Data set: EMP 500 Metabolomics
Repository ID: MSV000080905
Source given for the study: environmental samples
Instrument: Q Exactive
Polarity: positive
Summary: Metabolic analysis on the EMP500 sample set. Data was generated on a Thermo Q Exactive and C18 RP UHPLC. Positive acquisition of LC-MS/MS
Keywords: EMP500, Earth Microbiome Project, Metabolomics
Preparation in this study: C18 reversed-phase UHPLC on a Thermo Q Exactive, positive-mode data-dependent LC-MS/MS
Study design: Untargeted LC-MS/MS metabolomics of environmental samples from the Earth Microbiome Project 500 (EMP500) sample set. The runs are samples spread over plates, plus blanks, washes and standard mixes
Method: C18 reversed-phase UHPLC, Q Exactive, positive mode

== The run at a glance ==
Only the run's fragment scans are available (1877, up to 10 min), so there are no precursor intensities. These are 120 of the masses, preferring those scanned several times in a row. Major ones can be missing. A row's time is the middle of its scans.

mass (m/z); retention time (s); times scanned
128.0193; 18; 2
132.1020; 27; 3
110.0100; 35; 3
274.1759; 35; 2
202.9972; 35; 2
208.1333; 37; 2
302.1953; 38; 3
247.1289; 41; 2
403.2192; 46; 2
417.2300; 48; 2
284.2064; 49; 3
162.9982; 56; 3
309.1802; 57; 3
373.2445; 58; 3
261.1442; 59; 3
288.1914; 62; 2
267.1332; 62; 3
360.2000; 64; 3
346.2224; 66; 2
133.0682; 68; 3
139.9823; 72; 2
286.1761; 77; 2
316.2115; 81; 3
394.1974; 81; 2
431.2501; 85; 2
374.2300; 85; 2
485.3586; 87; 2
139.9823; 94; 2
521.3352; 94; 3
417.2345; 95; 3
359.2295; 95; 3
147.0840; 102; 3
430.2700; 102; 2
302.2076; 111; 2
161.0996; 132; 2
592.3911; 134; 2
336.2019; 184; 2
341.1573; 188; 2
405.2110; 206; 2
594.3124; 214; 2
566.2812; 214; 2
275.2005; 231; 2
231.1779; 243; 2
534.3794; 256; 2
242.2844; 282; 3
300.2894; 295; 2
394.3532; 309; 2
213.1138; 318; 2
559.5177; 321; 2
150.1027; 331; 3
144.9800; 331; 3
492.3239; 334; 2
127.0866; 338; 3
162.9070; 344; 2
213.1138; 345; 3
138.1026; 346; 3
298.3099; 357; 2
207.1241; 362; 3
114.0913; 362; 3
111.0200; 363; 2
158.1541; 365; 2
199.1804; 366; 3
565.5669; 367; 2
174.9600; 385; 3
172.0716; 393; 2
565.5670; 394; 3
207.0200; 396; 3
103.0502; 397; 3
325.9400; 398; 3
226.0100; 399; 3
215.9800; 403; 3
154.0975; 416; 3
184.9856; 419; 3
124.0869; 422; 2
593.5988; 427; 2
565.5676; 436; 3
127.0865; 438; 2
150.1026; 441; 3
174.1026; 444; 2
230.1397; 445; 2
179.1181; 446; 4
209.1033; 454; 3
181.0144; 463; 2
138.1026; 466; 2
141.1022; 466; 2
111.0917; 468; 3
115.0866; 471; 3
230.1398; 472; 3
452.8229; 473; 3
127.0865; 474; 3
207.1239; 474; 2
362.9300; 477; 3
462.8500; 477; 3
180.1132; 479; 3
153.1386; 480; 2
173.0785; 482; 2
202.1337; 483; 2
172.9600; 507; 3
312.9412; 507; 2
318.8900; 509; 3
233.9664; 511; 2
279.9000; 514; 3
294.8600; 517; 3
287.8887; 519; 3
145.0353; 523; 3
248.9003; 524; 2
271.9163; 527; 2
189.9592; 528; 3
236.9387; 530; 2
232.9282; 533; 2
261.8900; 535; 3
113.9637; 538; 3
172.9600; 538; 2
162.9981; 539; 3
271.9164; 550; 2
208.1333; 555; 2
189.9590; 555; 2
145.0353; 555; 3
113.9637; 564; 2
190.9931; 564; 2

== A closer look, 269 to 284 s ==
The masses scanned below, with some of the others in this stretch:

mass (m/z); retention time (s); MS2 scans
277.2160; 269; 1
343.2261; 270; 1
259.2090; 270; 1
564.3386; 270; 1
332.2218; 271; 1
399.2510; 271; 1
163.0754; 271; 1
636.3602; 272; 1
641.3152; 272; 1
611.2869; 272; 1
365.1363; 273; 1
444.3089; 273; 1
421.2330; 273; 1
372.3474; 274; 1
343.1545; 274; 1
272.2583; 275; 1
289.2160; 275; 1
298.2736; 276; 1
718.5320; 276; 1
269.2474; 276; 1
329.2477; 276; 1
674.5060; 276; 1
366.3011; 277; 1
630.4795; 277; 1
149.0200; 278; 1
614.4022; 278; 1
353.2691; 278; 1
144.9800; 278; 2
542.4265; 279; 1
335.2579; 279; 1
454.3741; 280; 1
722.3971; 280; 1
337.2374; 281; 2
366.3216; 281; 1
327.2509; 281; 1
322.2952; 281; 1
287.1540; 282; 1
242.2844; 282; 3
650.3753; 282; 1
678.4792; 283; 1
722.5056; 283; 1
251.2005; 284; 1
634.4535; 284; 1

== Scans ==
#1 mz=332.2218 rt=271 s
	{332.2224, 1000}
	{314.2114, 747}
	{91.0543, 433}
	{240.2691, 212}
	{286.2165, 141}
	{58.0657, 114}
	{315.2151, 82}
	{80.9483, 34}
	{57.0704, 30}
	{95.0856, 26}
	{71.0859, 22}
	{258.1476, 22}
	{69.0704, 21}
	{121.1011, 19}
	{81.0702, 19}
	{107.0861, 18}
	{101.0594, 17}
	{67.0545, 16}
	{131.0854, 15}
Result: Best ion formula, uncertain: C20H30NO3+. Estimated probability 0.83.
Peaks: 57.0704: C4H9+ | 58.0657: C3H8N+ | 91.0543: C7H7+ | 286.2165: C19H28NO+ | 314.2114: C20H28NO2+ | 332.2224: precursor

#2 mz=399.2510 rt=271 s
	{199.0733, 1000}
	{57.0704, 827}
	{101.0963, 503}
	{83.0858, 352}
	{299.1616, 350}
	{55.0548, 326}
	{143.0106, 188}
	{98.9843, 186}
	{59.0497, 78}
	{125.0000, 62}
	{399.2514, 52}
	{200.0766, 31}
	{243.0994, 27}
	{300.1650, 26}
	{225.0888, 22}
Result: C18H39O7P, seen as [M+H]+; assigned to Tri(butoxyethyl)phosphate, CCCCOCCOP(=O)(OCCOCCCC)OCCOCCCC. Estimated probability 0.97.
Peaks: 55.0548: C4H7+ | 57.0704: C4H9+ (piece *CCCC) | 59.0497: C3H7O+ | 83.0858: C6H11+ | 98.9843: H4O4P+ | 101.0963: C6H13O+ (piece *CCOCCCC) | 125.0000: C2H6O4P+ | 143.0106: C2H8O5P+ | 199.0733: C6H16O5P+ | 299.1616: C12H28O6P+ (piece *OP(=O)(OCCOCCCC)OCCOCCCC) | 399.2514: precursor
Ranked candidates for C18H39O7P [M+H]+: Tri(butoxyethyl)phosphate, CCCCOCCOP(=O)(OCCOCCCC)OCCOCCCC, p=97% | none of these, p=3%

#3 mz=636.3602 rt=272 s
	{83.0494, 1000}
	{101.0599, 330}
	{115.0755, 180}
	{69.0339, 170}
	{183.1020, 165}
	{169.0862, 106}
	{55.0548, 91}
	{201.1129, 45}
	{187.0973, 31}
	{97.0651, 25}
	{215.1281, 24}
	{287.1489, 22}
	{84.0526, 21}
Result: Likely formula C30H50O13 ([M+NH4]+, ion C30H54NO13+). Estimated probability 0.82.
Peaks: 55.0548: C4H7+ | 69.0339: C4H5O+ | 83.0494: C5H7O+ | 101.0599: C5H9O2+ | 115.0755: C6H11O2+ | 169.0862: C9H13O3+ | 183.1020: C10H15O3+ | 201.1129: C10H17O4+

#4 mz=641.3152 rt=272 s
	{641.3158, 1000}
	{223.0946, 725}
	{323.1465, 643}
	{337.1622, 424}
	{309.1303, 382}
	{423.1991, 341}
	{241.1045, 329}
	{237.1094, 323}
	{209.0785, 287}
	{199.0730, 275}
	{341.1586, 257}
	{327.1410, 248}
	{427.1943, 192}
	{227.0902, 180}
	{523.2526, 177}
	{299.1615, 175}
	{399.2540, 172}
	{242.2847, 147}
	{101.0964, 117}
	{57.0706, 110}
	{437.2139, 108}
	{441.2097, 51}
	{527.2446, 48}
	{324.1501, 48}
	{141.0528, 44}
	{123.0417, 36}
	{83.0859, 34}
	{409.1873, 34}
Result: Elutes with scan 3, and together they fit one molecule, C30H50O13, as [M+NH4]+ there and [M+Na]+ here. That would make the ion C30H50NaO13+.
Peaks: 57.0706: C4H9+ | 83.0859: C6H11+ | 101.0964: C6H13O+ | 123.0417: C5H8NaO2+ | 141.0528: C5H10NaO3+ | 199.0730: C11H12NaO2+ | 209.0785: C9H14NaO4+ | 223.0946: C10H16NaO4+ | 227.0902: C9H16NaO5+ | 237.1094: C11H18NaO4+ | 241.1045: C10H18NaO5+ | 299.1615: C17H24NaO3+ | 309.1303: C14H22NaO6+ | 323.1465: C15H24NaO6+ | 327.1410: C14H24NaO7+ | 337.1622: C16H26NaO6+ | 409.1873: C21H29O8+ | 423.1991: C20H32NaO8+ | 427.1943: C19H32NaO9+ | 437.2139: C21H34NaO8+ | 441.2097: C20H34NaO9+ | 527.2446: C24H40NaO11+ | 641.3158: precursor

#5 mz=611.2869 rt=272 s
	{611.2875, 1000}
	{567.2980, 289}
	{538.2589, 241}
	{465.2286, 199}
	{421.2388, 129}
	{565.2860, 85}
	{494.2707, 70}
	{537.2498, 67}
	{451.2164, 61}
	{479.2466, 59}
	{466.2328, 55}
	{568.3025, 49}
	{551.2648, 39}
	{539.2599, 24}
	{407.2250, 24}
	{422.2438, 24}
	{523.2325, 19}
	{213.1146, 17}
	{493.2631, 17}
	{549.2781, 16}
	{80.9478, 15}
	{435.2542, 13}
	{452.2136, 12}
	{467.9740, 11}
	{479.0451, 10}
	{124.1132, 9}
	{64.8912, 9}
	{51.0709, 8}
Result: Likely formula C35H38N4O6 ([M+H]+, ion C35H39N4O6+). Estimated probability 0.97. Likely class: Tetrapyrroles and derivatives.
Peaks: 213.1146: C12H13N4+ | 451.2164: C33H27N2+ | 452.2136: C32H26N3+ | 465.2286: C29H29N4O2+ | 479.2466: C30H31N4O2+ | 493.2631: C31H33N4O2+ | 494.2707: C33H36NO3+ | 523.2325: C31H31N4O4+ | 537.2498: C32H33N4O4+ | 538.2589: C34H36NO5+ | 551.2648: C33H35N4O4+ | 567.2980: C34H39N4O4+ | 611.2875: precursor
Ranked candidates for C35H38N4O6 [M+H]+: CCC1=C(C)C2=NC1=CC1=NC(=C(CC(=O)OC)C3=NC(=CC4=NC(=C2)C(CC)=C4C)C(C)C3CCC(=O)O)C(C(=O)O)=C1C (in silico), p=6% | CCC1c2cc3[nH]c4c(c3C)C(=O)C(C(=O)O)c4c3nc(cc4[nH]c(cc(n2)C1C)c(C(C)=O)c4C)C(C)C3CCC(=O)OC, p=6% | none of these, p=88%

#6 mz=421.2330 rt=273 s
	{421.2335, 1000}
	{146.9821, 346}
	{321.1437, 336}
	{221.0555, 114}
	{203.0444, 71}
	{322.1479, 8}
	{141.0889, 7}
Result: Comes out with scan 2, and the two masses fit one molecule, C18H39O7P, as [M+H]+ there and [M+Na]+ here. So this ion is probably C18H39NaO7P+.
Peaks: 146.9821: C2H5NaO4P+ | 203.0444: C6H13NaO4P+ | 221.0555: C6H15NaO5P+ | 321.1437: C12H27NaO6P+ | 421.2335: precursor
Ranked candidates for C18H39O7P [M+Na]+: Tri(butoxyethyl)phosphate, CCCCOCCOP(=O)(OCCOCCCC)OCCOCCCC, p=17% | none of these, p=83%

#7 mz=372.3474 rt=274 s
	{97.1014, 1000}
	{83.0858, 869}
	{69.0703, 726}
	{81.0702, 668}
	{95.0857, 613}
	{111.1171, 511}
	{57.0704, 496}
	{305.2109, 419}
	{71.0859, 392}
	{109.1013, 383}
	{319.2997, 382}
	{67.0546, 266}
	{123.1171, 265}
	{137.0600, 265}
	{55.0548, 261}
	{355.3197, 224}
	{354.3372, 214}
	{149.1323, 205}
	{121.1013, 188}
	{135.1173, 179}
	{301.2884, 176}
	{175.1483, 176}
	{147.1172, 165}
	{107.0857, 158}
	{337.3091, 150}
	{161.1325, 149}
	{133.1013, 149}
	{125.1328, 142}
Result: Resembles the [M+H]+ spectrum of FA 22:1 amide (m/z 338.3417); the precursor differs by +H2O2. Ion C22H46NO3+, neutral C22H45NO3. The scaffold is a hypothesis.
Peaks: 55.0548: C4H7+ | 57.0704: C4H9+ | 67.0546: C5H7+ | 69.0703: C5H9+ | 71.0859: C5H11+ | 81.0702: C6H9+ | 83.0858: C6H11+ | 95.0857: C7H11+ | 97.1014: C7H13+ | 107.0857: C8H11+ | 109.1013: C8H13+ | 111.1171: C8H15+ | 121.1013: C9H13+ | 123.1171: C9H15+ | 125.1328: C9H17+ | 135.1173: C10H15+ | 149.1323: C11H17+ | 337.3091: C22H41O2+ | 355.3197: C22H43O3+

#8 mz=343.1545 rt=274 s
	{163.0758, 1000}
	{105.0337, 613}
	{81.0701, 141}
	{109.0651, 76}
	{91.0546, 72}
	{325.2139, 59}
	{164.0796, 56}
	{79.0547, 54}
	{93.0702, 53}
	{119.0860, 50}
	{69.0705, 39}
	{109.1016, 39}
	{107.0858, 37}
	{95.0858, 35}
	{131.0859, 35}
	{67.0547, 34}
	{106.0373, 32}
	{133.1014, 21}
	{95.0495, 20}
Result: [M+H]+ of C20H22O5; best candidate, uncertain: Di(propylene glycol) dibenzoate, CC(COCC(C)OC(=O)c1ccccc1)OC(=O)c1ccccc1. Estimated probability 0.58. Likely class: Benzene and substituted derivatives.
Peaks: 79.0547: C6H7+ | 81.0701: C6H9+ | 91.0546: C7H7+ | 93.0702: C7H9+ | 105.0337: C7H5O+ | 109.0651: C7H9O+ | 119.0860: C9H11+ | 163.0758: C10H11O2+
Ranked candidates for C20H22O5 [M+H]+: Di(propylene glycol) dibenzoate, CC(COCC(C)OC(=O)c1ccccc1)OC(=O)c1ccccc1, p=58% | 2-(2-benzoyloxypropoxy)propyl benzoate, CC(COC(=O)c1ccccc1)OCC(C)OC(=O)c1ccccc1, p=11% | 3-(3-benzoyloxypropoxy)propyl benzoate, O=C(OCCCOCCCOC(=O)c1ccccc1)c1ccccc1, p=10% | 2-(1-benzoyloxypropan-2-yloxy)propyl benzoate, CC(COC(=O)c1ccccc1)OC(C)COC(=O)c1ccccc1, p=9% | none of these, p=12%

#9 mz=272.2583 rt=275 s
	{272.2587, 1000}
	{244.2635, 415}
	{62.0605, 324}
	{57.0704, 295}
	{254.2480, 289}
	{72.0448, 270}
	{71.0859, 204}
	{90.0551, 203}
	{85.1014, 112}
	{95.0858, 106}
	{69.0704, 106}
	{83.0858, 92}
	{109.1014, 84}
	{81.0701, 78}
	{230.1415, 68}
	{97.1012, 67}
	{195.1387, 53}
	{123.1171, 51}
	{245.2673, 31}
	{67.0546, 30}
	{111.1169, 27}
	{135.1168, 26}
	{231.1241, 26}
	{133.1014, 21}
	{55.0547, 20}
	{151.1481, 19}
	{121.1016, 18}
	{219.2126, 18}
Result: Level 3: NAE 14:0 | C16H33NO2 | [M+H]+.
Peaks: 55.0547: C4H7+ | 57.0704: C4H9+ | 62.0605: C2H8NO+ | 67.0546: C5H7+ | 69.0704: C5H9+ | 71.0859: C5H11+ | 72.0448: C3H6NO+ | 81.0701: C6H9+ | 83.0858: C6H11+ | 85.1014: C6H13+ | 90.0551: C3H8NO2+ | 95.0858: C7H11+ | 97.1012: C7H13+ | 109.1014: C8H13+ | 111.1169: C8H15+ | 121.1016: C9H13+ | 123.1171: C9H15+ | 133.1014: C10H13+ | 135.1168: C10H15+ | 244.2635: C15H34NO+ | 254.2480: C16H32NO+ | 272.2587: precursor

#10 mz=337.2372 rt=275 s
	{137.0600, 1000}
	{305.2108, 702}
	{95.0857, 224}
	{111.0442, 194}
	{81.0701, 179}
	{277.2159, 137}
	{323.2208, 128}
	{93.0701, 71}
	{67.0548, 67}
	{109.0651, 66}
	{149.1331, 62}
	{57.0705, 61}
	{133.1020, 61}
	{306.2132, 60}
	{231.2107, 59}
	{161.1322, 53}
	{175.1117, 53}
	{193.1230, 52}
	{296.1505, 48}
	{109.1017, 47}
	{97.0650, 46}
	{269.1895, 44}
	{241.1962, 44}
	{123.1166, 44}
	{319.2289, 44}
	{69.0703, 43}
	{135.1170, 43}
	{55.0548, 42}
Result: The ion is C20H33O4+. Estimated probability 1.00.
Peaks: 55.0548: C4H7+ | 57.0705: C4H9+ | 67.0548: C5H7+ | 69.0703: C5H9+ | 81.0701: C6H9+ | 93.0701: C7H9+ | 95.0857: C7H11+ | 97.0650: C6H9O+ | 109.0651: C7H9O+ | 109.1017: C8H13+ | 111.0442: C6H7O2+ | 123.1166: C9H15+ | 133.1020: C10H13+ | 135.1170: C10H15+ | 137.0600: C8H9O2+ | 149.1331: C11H17+ | 161.1322: C12H17+ | 175.1117: C12H15O+ | 193.1230: C12H17O2+ | 231.2107: C17H27+ | 241.1962: C18H25+ | 269.1895: C19H25O+ | 277.2159: C18H29O2+ | 305.2108: C19H29O3+ | 319.2289: C20H31O3+ | 323.2208: C19H31O4+

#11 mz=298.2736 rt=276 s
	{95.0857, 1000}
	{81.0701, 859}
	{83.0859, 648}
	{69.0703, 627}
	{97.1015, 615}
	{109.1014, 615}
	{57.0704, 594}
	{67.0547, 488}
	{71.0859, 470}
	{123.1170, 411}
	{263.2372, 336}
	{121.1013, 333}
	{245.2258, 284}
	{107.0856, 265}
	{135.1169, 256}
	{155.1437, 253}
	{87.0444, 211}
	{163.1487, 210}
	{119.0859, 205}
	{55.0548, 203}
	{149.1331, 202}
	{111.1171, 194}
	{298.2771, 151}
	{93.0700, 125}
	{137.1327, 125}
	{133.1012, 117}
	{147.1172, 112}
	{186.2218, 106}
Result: The ion is C18H36NO2+. Estimated probability 1.00.
Peaks: 55.0548: C4H7+ | 57.0704: C4H9+ | 67.0547: C5H7+ | 69.0703: C5H9+ | 71.0859: C5H11+ | 81.0701: C6H9+ | 83.0859: C6H11+ | 87.0444: C4H7O2+ | 93.0700: C7H9+ | 95.0857: C7H11+ | 97.1015: C7H13+ | 107.0856: C8H11+ | 109.1014: C8H13+ | 111.1171: C8H15+ | 119.0859: C9H11+ | 121.1013: C9H13+ | 123.1170: C9H15+ | 133.1012: C10H13+ | 135.1169: C10H15+ | 137.1327: C10H17+ | 147.1172: C11H15+ | 149.1331: C11H17+ | 155.1437: C10H19O+ | 163.1487: C12H19+ | 186.2218: C12H28N+ | 245.2258: C18H29+ | 263.2372: C18H31O+ | 298.2771: precursor

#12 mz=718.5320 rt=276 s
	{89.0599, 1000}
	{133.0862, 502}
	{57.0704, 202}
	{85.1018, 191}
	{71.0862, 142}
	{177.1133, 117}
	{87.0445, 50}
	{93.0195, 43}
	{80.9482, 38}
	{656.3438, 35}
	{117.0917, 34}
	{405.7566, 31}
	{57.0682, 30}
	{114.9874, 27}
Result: Likely formula C35H72O13 ([M+NH4]+, ion C35H76NO13+). Estimated probability 0.96.
Peaks: 57.0704: C4H9+ | 71.0862: C5H11+ | 85.1018: C6H13+ | 87.0445: C4H7O2+ | 89.0599: C4H9O2+ | 133.0862: C6H13O3+ | 177.1133: C8H17O4+
Ranked candidates for C35H72O13 [M+NH4]+: CCCCCCCCCCCOCCOCCOCCOCCOCCOCCOCCOCCOCCOCCOCCOCCO, p=48% | none of these, p=52%

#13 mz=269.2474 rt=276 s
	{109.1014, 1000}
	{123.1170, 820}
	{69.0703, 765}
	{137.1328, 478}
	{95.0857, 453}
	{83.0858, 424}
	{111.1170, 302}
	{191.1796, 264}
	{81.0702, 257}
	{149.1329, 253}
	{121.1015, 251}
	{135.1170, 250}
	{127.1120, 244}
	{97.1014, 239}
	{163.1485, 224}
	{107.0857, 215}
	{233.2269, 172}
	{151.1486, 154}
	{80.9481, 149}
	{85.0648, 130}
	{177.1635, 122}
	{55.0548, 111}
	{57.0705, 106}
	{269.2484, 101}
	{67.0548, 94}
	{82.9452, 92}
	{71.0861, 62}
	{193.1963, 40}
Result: Likely formula C17H32O2 ([M+H]+, ion C17H33O2+). Estimated probability 0.86.
Peaks: 55.0548: C4H7+ | 57.0705: C4H9+ | 67.0548: C5H7+ | 69.0703: C5H9+ | 71.0861: C5H11+ | 81.0702: C6H9+ | 83.0858: C6H11+ | 85.0648: C5H9O+ | 95.0857: C7H11+ | 97.1014: C7H13+ | 107.0857: C8H11+ | 109.1014: C8H13+ | 111.1170: C8H15+ | 121.1015: C9H13+ | 123.1170: C9H15+ | 127.1120: C8H15O+ | 135.1170: C10H15+ | 137.1328: C10H17+ | 151.1486: C11H19+ | 191.1796: C14H23+ | 193.1963: C14H25+ | 233.2269: C17H29+ | 269.2484: precursor
Ranked candidates for C17H32O2 [M+H]+: CC(O)CC1C(C)(O)CCC2C(C)(C)CCCC21C, p=16% | none of these, p=84%

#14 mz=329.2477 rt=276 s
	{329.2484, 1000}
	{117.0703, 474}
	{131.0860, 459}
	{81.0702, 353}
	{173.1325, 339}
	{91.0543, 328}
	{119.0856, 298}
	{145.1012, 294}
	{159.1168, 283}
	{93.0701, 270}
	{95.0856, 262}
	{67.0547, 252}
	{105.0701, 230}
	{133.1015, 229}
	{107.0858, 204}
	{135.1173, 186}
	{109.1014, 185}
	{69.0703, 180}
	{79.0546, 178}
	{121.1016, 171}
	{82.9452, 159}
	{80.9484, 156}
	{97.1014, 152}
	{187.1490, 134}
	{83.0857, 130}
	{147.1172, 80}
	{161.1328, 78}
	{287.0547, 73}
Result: Likely the lipid FA 22:5;O (C22H34O3, [M+H-H2O]+). Estimated probability 0.82.
Peaks: 67.0547: C5H7+ | 69.0703: C5H9+ | 79.0546: C6H7+ | 81.0702: C6H9+ | 83.0857: C6H11+ | 91.0543: C7H7+ | 93.0701: C7H9+ | 95.0856: C7H11+ | 97.1014: C7H13+ | 105.0701: C8H9+ | 107.0858: C8H11+ | 109.1014: C8H13+ | 117.0703: C9H9+ | 119.0856: C9H11+ | 121.1016: C9H13+ | 131.0860: C10H11+ | 133.1015: C10H13+ | 135.1173: C10H15+ | 145.1012: C11H13+ | 147.1172: C11H15+ | 159.1168: C12H15+ | 161.1328: C12H17+ | 173.1325: C13H17+ | 187.1490: C14H19+ | 329.2484: precursor

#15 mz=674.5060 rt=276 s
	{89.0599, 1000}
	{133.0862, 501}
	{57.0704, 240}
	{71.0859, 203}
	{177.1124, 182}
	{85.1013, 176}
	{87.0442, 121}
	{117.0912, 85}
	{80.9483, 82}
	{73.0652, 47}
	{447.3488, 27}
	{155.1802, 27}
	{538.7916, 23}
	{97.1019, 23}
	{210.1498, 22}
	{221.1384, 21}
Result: [M+NH4]+ of C33H68O12; a weak lead is CCCCCCCCCCCOCCOCCOCCOCCOCCOCCOCCOCCOCCOCCOCCO or something close to it. Estimated probability 0.66. Likely class: Organooxygen compounds.
Peaks: 57.0704: C4H9+ | 71.0859: C5H11+ | 73.0652: C4H9O+ | 85.1013: C6H13+ | 87.0442: C4H7O2+ | 89.0599: C4H9O2+ | 117.0912: C6H13O2+ | 133.0862: C6H13O3+ | 177.1124: C8H17O4+

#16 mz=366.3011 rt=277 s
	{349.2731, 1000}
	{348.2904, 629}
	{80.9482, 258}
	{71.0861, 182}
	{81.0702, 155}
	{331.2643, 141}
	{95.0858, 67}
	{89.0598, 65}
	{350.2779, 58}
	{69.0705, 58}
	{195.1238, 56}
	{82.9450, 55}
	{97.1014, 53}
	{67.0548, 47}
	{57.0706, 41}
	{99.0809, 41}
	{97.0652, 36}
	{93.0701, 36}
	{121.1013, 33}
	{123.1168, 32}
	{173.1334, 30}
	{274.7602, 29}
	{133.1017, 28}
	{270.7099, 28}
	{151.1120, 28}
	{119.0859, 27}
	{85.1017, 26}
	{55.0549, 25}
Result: The ion is C22H40NO3+. Estimated probability 0.99.
Peaks: 57.0706: C4H9+ | 67.0548: C5H7+ | 69.0705: C5H9+ | 71.0861: C5H11+ | 81.0702: C6H9+ | 95.0858: C7H11+ | 97.1014: C7H13+ | 99.0809: C6H11O+ | 331.2643: C22H35O2+ | 348.2904: C22H38NO2+ | 349.2731: C22H37O3+

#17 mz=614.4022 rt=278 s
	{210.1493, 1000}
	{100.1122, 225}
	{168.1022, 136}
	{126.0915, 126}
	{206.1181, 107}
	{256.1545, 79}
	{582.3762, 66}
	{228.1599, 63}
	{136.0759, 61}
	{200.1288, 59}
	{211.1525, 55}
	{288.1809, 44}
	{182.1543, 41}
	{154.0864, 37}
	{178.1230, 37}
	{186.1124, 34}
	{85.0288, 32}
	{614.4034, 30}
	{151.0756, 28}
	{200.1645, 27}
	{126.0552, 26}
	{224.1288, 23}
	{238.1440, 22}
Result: Best ion formula, uncertain: C31H56N3O9+. Estimated probability 0.77.
Peaks: 100.1122: C6H14N+ | 126.0915: C7H12NO+ | 136.0759: C8H10NO+ | 168.1022: C9H14NO2+ | 182.1543: C11H20NO+ | 200.1288: C10H18NO3+ | 206.1181: C12H16NO2+ | 210.1493: C12H20NO2+ | 228.1599: C12H22NO3+ | 256.1545: C13H22NO4+ | 288.1809: C14H26NO5+ | 582.3762: C30H52N3O8+ | 614.4034: precursor

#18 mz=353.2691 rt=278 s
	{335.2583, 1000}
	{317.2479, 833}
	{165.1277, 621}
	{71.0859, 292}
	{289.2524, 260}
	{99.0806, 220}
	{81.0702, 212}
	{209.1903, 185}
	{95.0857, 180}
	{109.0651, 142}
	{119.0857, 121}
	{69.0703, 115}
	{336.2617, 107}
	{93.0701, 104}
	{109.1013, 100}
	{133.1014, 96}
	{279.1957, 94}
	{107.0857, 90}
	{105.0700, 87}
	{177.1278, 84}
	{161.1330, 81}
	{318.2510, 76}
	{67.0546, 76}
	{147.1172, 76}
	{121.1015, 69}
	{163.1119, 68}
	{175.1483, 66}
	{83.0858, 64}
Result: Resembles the [M+H]+ spectrum of FA 18:2;O (m/z 297.2424); the precursor differs by +C3H4O. That gives C21H36O4 ([M+H]+). The scaffold is a hypothesis.
Peaks: 67.0546: C5H7+ | 69.0703: C5H9+ | 71.0859: C5H11+ | 81.0702: C6H9+ | 83.0858: C6H11+ | 93.0701: C7H9+ | 95.0857: C7H11+ | 99.0806: C6H11O+ | 105.0700: C8H9+ | 107.0857: C8H11+ | 109.1013: C8H13+ | 119.0857: C9H11+ | 121.1015: C9H13+ | 133.1014: C10H13+ | 147.1172: C11H15+ | 161.1330: C12H17+ | 163.1119: C11H15O+ | 165.1277: C11H17O+ | 177.1278: C12H17O+ | 289.2524: C20H33O+ | 317.2479: C21H33O2+ | 335.2583: C21H35O3+

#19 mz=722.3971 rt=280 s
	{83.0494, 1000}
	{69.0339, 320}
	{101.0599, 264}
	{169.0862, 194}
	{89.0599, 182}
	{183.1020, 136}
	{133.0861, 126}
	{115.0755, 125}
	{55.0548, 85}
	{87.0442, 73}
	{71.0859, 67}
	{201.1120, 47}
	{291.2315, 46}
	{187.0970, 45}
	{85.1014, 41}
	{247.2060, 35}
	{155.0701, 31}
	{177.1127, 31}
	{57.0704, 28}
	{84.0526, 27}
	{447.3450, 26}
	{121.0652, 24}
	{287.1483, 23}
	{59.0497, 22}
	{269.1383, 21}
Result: Likely formula C34H56O15 ([M+NH4]+, ion C34H60NO15+). Estimated probability 0.91.
Peaks: 55.0548: C4H7+ | 69.0339: C4H5O+ | 71.0859: C5H11+ | 83.0494: C5H7O+ | 85.1014: C6H13+ | 87.0442: C4H7O2+ | 89.0599: C4H9O2+ | 101.0599: C5H9O2+ | 115.0755: C6H11O2+ | 133.0861: C6H13O3+ | 169.0862: C9H13O3+ | 183.1020: C10H15O3+ | 187.0970: C9H15O4+ | 201.1120: C10H17O4+ | 291.2315: C19H31O2+

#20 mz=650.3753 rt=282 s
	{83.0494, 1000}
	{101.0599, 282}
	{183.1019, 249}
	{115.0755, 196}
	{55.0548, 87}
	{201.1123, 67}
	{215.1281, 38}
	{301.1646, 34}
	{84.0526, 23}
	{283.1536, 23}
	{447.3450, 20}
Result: Likely formula C31H52O13 ([M+NH4]+, ion C31H56NO13+). Estimated probability 0.84.
Peaks: 55.0548: C4H7+ | 83.0494: C5H7O+ | 101.0599: C5H9O2+ | 115.0755: C6H11O2+ | 183.1019: C10H15O3+ | 201.1123: C10H17O4+
Ranked candidates for C31H52O13 [M+NH4]+: COC(=O)C(OC(=O)C(OC(=O)C(OC(=O)C(OC(=O)C(OC(=O)C(O)C(C)C)C(C)C)C(C)C)C(C)C)C(C)C)C(C)C, p=10% | none of these, p=90%

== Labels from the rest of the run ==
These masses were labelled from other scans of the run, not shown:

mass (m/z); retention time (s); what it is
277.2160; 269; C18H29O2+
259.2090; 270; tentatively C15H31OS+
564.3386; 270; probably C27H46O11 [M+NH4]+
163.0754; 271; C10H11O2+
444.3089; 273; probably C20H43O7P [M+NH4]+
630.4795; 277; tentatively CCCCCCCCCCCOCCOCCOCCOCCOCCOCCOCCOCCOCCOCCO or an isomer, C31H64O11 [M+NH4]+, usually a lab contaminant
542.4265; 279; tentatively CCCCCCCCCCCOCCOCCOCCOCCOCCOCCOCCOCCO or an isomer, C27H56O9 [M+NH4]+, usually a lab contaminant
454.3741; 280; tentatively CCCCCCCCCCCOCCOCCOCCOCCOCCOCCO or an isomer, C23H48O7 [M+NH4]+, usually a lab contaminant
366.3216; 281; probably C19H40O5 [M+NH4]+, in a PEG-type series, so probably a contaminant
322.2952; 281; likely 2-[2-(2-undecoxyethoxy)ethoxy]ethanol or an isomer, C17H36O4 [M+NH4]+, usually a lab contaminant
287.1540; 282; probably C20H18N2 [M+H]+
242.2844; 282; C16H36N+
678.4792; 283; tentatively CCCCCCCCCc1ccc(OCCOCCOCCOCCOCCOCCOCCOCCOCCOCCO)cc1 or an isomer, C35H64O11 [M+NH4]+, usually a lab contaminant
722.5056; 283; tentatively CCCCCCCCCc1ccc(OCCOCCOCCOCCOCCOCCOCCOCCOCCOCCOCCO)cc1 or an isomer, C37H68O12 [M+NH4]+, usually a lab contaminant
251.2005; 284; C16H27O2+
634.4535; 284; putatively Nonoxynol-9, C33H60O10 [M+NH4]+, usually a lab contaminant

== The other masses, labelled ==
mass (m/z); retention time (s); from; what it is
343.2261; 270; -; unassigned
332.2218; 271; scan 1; tentatively C20H30NO3+
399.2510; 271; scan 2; Tri(butoxyethyl)phosphate, C18H39O7P [M+H]+, usually a lab contaminant
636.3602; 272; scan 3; probably C30H50O13 [M+NH4]+
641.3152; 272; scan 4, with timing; probably [M+Na]+ of the molecule that gives 636.3602 (C30H50O13)
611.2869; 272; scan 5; probably C35H38N4O6 [M+H]+
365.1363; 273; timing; probably [M+Na]+ of the molecule that gives 343.1545 (tentatively Di(propylene glycol) dibenzoate), usually a lab contaminant
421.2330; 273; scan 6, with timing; probably [M+Na]+ of the molecule that gives 399.2510 (Tri(butoxyethyl)phosphate), usually a lab contaminant
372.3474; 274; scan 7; probably C22H45NO3 [M+H]+
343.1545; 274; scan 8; tentatively Di(propylene glycol) dibenzoate, C20H22O5 [M+H]+, usually a lab contaminant
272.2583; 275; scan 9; NAE 14:0, C16H33NO2 [M+H]+
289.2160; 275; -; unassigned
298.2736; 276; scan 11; C18H36NO2+
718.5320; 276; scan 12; probably C35H72O13 [M+NH4]+
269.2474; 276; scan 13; probably C17H32O2 [M+H]+
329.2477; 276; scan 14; likely FA 22:5;O, C22H34O3 [M+H-H2O]+
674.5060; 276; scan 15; tentatively CCCCCCCCCCCOCCOCCOCCOCCOCCOCCOCCOCCOCCOCCOCCO or an isomer, C33H68O12 [M+NH4]+, usually a lab contaminant
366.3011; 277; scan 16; C22H40NO3+
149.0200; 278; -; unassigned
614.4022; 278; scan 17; tentatively C31H56N3O9+
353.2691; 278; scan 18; probably C21H36O4 [M+H]+
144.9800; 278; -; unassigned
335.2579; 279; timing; probably [M+H-H2O]+ of the molecule that gives 353.2691 (C21H36O4)
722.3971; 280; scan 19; probably C34H56O15 [M+NH4]+
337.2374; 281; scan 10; C20H33O4+
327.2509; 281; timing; probably [M+Na]+ of the molecule that gives 322.2952 (likely 2-[2-(2-undecoxyethoxy)ethoxy]ethanol or an isomer), usually a lab contaminant
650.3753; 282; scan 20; probably C31H52O13 [M+NH4]+

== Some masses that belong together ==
- At 271 s, 2 masses probably come from one molecule, Tri(butoxyethyl)phosphate (C18H39O7P), usually a lab contaminant: 399.2510 [M+H]+ and 421.2330 [M+Na]+.
- At 272 s, 2 masses probably come from one molecule, C30H50O13: 636.3602 [M+NH4]+ and 641.3152 [M+Na]+.
- At 274 s, 2 masses probably come from one molecule, tentatively Di(propylene glycol) dibenzoate (C20H22O5), usually a lab contaminant: 343.1545 [M+H]+ and 365.1363 [M+Na]+.
- At 278 s, 2 masses probably come from one molecule, C21H36O4: 353.2691 [M+H]+ and 335.2579 [M+H-H2O]+.
- At 281 s, 2 masses probably come from one molecule, likely 2-[2-(2-undecoxyethoxy)ethoxy]ethanol or an isomer (C17H36O4), usually a lab contaminant: 322.2952 [M+NH4]+ and 327.2509 [M+Na]+.